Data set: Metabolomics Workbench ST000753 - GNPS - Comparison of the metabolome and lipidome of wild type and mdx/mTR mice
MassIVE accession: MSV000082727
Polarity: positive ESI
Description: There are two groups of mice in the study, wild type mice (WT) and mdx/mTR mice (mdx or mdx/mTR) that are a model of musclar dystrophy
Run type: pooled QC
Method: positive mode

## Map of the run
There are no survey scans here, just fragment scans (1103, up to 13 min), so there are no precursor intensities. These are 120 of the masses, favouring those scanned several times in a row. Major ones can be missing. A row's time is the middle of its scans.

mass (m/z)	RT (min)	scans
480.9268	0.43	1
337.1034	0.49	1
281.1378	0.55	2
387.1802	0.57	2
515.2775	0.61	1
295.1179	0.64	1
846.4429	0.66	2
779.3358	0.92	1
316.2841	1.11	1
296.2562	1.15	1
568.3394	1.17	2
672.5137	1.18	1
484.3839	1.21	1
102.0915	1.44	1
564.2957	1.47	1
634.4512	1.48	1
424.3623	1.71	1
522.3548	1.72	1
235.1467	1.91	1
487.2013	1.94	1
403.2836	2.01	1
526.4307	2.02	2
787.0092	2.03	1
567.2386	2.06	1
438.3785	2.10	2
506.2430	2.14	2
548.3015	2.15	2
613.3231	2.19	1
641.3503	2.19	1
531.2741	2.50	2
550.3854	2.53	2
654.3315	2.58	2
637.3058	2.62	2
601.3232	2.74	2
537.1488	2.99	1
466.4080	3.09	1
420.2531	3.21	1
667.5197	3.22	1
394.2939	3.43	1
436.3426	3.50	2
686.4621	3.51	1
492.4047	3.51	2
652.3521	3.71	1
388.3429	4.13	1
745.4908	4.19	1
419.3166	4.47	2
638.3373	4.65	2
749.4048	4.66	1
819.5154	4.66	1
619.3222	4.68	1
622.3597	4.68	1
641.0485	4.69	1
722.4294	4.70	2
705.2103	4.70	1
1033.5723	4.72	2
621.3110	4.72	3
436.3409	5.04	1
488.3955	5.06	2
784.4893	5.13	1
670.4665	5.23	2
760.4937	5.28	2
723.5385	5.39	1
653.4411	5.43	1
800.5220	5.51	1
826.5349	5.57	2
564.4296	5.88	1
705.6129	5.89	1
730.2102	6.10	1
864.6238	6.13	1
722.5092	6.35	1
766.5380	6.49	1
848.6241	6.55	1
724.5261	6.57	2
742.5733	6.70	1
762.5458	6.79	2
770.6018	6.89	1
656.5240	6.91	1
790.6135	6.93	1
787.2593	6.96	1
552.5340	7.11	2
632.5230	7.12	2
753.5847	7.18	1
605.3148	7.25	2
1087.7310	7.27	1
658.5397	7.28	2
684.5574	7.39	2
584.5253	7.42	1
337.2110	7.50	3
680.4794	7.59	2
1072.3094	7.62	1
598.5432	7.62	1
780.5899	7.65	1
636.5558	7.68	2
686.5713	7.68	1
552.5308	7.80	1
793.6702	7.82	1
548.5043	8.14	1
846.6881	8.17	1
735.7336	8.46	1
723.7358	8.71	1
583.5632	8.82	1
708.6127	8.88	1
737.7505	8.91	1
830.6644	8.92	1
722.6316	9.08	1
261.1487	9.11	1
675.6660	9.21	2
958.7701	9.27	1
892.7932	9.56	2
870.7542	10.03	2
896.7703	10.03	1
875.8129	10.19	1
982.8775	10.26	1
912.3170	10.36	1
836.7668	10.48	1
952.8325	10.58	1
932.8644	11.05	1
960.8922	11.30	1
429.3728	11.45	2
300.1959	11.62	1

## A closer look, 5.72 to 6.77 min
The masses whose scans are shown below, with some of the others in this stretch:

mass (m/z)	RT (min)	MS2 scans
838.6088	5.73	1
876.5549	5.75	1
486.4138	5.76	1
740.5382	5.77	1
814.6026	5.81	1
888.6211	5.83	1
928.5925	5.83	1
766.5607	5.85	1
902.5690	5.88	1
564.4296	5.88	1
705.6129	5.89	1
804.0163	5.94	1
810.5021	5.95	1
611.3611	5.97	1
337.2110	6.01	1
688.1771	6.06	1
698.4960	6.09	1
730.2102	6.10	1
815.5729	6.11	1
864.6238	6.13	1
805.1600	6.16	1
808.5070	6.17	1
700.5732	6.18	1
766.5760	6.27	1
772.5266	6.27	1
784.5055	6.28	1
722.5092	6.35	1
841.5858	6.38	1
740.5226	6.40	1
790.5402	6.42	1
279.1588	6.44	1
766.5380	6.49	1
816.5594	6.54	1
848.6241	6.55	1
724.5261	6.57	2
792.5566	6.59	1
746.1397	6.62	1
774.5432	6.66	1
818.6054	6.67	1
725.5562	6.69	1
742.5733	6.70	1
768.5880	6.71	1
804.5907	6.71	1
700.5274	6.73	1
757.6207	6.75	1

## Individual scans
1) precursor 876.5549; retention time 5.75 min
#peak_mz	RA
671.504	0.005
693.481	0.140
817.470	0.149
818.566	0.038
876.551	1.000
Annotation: Composition C50H80NNaO8P+; not identified further.

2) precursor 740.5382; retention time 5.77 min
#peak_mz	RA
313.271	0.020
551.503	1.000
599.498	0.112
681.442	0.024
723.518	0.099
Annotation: Tentative composition C38H79NO10P+.
Peak formulas, by exact mass: 551.503 C35H67O4+ | 723.518 C38H76O10P+ (loss of NH3)

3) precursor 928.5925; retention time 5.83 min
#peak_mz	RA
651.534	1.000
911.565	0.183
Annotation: Tentatively the lipid PI 40:6 (C49H83O13P, [M+NH4]+). (p = 0.58).
Peak formulas, by exact mass: 911.565 C49H84O13P+ (loss of NH3)

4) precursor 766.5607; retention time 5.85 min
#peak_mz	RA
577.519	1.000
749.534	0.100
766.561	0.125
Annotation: C40H81NO10P+; most likely C40H77O10P as [M+NH4]+. No structure assigned. (p = 0.87).
Peak formulas, by exact mass: 577.519 C37H69O4+ | 749.534 C40H78O10P+ (loss of NH3) | 766.561 precursor

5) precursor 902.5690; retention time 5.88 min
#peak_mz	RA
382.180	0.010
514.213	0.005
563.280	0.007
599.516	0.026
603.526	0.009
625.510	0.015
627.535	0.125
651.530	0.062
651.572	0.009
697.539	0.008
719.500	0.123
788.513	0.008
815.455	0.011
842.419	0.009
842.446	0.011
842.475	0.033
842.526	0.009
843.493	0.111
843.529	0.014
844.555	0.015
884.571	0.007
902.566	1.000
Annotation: Tentative composition C45H86NNaO13P+. This ion alone may not settle the call. (p = 0.71).
Peak formulas, by exact mass: 382.180 C26H24NO2+ | 563.280 C23H48O13P+ | 627.535 C41H71O4+ | 651.572 C44H75O3+ | 843.493 C42H77NaO13P+ (loss of C3H9N) | 843.529 C43H81NaO12P+ (loss of C2H5NO) | 902.566 precursor

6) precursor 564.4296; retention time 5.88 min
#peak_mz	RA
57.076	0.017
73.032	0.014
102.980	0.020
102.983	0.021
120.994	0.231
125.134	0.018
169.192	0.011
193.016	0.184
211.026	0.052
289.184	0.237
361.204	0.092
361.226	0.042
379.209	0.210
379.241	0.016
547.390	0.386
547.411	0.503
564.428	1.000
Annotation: Composition C30H62NO6S+; not identified further. A better scan would help confirm this.

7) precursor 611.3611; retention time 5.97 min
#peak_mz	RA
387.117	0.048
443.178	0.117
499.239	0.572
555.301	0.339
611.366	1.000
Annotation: Tentative composition C40H52O3P+. (p = 0.66). Class: Benzene and substituted derivatives.
Structure candidates for C40H51O3P [M+H]+, most likely first: CC(C)(C)c1ccc(OP(Oc2ccc(-c3ccccc3)cc2)Oc2ccc(C(C)(C)C)cc2C(C)(C)C)c(C(C)(C)C)c1 (in silico), p=10% | other, p=90%
Peak formulas, by exact mass: 443.178 C28H28O3P+ | 499.239 C32H36O3P+ | 555.301 C36H44O3P+ (loss of C4H8) | 611.366 precursor

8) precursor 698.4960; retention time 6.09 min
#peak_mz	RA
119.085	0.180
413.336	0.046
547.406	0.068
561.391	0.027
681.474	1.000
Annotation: Tentative composition C42H68NO7+. (p = 0.58).
Structure candidates for C42H64O7 [M+NH4]+, most likely first: CCCCCCCCCCCCCCCCCC(=O)OCC(O)C1OC(c2ccc(C)c(C)c2)OC2COC(c3ccc(C)c(C)c3)OC21, p=14% | other, p=86%
Peak formulas, by exact mass: 119.085 C9H11+ | 681.474 C42H65O7+ (loss of NH3)

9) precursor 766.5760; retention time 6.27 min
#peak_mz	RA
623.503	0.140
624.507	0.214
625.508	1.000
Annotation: Tentative composition C44H81NO7P+. (p = 0.82)

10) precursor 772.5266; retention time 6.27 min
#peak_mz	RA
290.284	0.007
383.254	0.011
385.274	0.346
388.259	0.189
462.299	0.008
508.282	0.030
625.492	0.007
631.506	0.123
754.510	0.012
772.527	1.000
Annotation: Likely the lipid PE O-40:9 (C45H74NO7P, [M+H]+). (p = 0.72).
Peak formulas, by exact mass: 385.274 C25H37O3+ | 388.259 C20H39NO4P+ | 508.282 C27H43NO6P+ | 772.527 precursor

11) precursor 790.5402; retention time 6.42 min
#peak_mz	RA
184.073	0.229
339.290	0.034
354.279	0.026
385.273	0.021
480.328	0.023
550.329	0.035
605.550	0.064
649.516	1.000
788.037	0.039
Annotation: Tentative composition C45H77NO8P+.

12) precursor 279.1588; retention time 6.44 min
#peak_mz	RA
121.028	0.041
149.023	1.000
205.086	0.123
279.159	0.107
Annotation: C16H23O4+; most likely C16H22O4 as [M+H]+. No structure assigned. (p = 0.87).
Structure candidates for C16H22O4 [M+H]+, most likely first: Dibutyl phthalate, CCCCOC(=O)c1ccccc1C(=O)OCCCC, p=38% | Diisobutyl phthalate, CC(C)COC(=O)c1ccccc1C(=O)OCC(C)C, p=8% | Octyl hydrogen phthalate, CCCCCCCCOC(=O)c1ccccc1C(=O)O, p=6% | Butyl isobutyl phthalate, CCCCOC(=O)c1ccccc1C(=O)OCC(C)C, p=4% | other, p=44%
Peak formulas, by exact mass: 121.028 C7H5O2+ | 149.023 C8H5O3+ | 205.086 C12H13O3+ (loss of C4H10O) | 279.159 precursor

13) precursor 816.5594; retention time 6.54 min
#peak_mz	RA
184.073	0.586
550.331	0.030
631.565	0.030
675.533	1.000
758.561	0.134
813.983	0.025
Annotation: Tentative composition C47H79NO8P+. (p = 0.62).
Peak formulas, by exact mass: 184.073 C5H15NO4P+ | 675.533 C45H71O4+ | 758.561 C46H79O6P+•

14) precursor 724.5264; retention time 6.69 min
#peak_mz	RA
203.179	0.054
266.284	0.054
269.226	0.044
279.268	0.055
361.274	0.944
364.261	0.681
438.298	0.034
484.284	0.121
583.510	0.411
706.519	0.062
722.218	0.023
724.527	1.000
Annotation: Tentatively the lipid PE O-36:5 (C41H74NO7P, [M+H]+). (p = 0.59).
Peak formulas, by exact mass: 203.179 C15H23+ | 266.284 C18H36N+ | 269.226 C20H29+ | 279.268 C19H35O+ | 361.274 C23H37O3+ | 484.284 C25H43NO6P+ | 583.510 C39H67O3+ | 706.519 C41H73NO6P+ (loss of H2O) | 724.527 precursor

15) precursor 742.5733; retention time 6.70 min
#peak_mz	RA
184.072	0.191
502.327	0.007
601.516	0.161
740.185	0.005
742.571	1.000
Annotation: C42H81NO7P+; most likely C42H80NO7P as [M+H]+. No structure assigned. (p = 0.82).
Peak formulas, by exact mass: 184.072 C5H15NO4P+ | 601.516 C39H69O4+ | 742.571 precursor

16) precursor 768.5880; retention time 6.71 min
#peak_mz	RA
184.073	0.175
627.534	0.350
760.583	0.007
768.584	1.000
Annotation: C44H83NO7P+; most likely C44H82NO7P as [M+H]+. No structure assigned. (p = 0.75).
Peak formulas, by exact mass: 184.073 C5H15NO4P+ | 627.534 C41H71O4+ | 768.584 precursor

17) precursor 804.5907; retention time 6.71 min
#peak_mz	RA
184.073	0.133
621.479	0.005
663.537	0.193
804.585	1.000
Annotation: Tentative composition C47H83NO7P+. (p = 0.53).
Peak formulas, by exact mass: 184.073 C5H15NO4P+ | 663.537 C44H71O4+ | 804.585 precursor

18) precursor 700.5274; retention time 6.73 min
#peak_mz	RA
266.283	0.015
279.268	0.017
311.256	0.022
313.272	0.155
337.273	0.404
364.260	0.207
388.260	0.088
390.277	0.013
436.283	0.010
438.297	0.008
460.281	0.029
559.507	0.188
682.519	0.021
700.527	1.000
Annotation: Tentatively the lipid PE O-34:3 (C39H74NO7P, [M+H]+). (p = 0.57).
Peak formulas, by exact mass: 279.268 C19H35O+ | 311.256 C19H35O3+ | 313.272 C19H37O3+ | 337.273 C21H37O3+ | 364.260 C18H39NO4P+ | 388.260 C20H39NO4P+ | 460.281 C23H43NO6P+ | 559.507 C37H67O3+ | 682.519 C39H73NO6P+ (loss of H2O) | 700.527 precursor

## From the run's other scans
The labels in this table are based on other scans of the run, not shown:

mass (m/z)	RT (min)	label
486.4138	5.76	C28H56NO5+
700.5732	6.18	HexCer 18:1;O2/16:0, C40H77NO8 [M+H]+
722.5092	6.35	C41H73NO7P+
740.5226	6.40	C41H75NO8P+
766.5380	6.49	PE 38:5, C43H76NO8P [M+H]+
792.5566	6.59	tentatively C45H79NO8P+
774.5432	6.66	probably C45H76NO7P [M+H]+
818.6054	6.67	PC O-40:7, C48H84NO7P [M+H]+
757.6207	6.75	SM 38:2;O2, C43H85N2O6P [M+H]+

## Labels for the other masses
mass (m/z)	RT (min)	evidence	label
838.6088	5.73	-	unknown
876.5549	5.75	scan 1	probably C50H80NNaO8P+
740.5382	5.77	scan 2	tentatively C38H79NO10P+
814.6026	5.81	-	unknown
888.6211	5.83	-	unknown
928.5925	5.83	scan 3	tentatively PI 40:6, C49H83O13P [M+NH4]+
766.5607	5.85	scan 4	probably C40H77O10P [M+NH4]+
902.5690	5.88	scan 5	tentatively C45H86NNaO13P+
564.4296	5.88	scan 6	probably C30H62NO6S+
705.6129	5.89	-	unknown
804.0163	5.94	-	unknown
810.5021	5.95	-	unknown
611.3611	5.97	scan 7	tentatively C40H52O3P+
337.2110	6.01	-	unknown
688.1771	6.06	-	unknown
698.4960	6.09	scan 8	tentatively C42H68NO7+
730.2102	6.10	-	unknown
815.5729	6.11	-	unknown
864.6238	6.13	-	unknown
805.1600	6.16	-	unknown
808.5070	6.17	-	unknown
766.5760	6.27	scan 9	tentatively C44H81NO7P+
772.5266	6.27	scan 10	likely PE O-40:9, C45H74NO7P [M+H]+
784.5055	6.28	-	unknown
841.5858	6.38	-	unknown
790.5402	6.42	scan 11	tentatively C45H77NO8P+
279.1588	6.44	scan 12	probably C16H22O4 [M+H]+
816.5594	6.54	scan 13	tentatively C47H79NO8P+
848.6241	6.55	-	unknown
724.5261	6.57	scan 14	tentatively PE O-36:5, C41H74NO7P [M+H]+
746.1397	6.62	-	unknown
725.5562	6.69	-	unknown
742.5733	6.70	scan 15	probably C42H80NO7P [M+H]+
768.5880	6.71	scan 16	probably C44H82NO7P [M+H]+
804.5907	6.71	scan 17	tentatively C47H83NO7P+
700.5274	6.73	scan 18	tentatively PE O-34:3, C39H74NO7P [M+H]+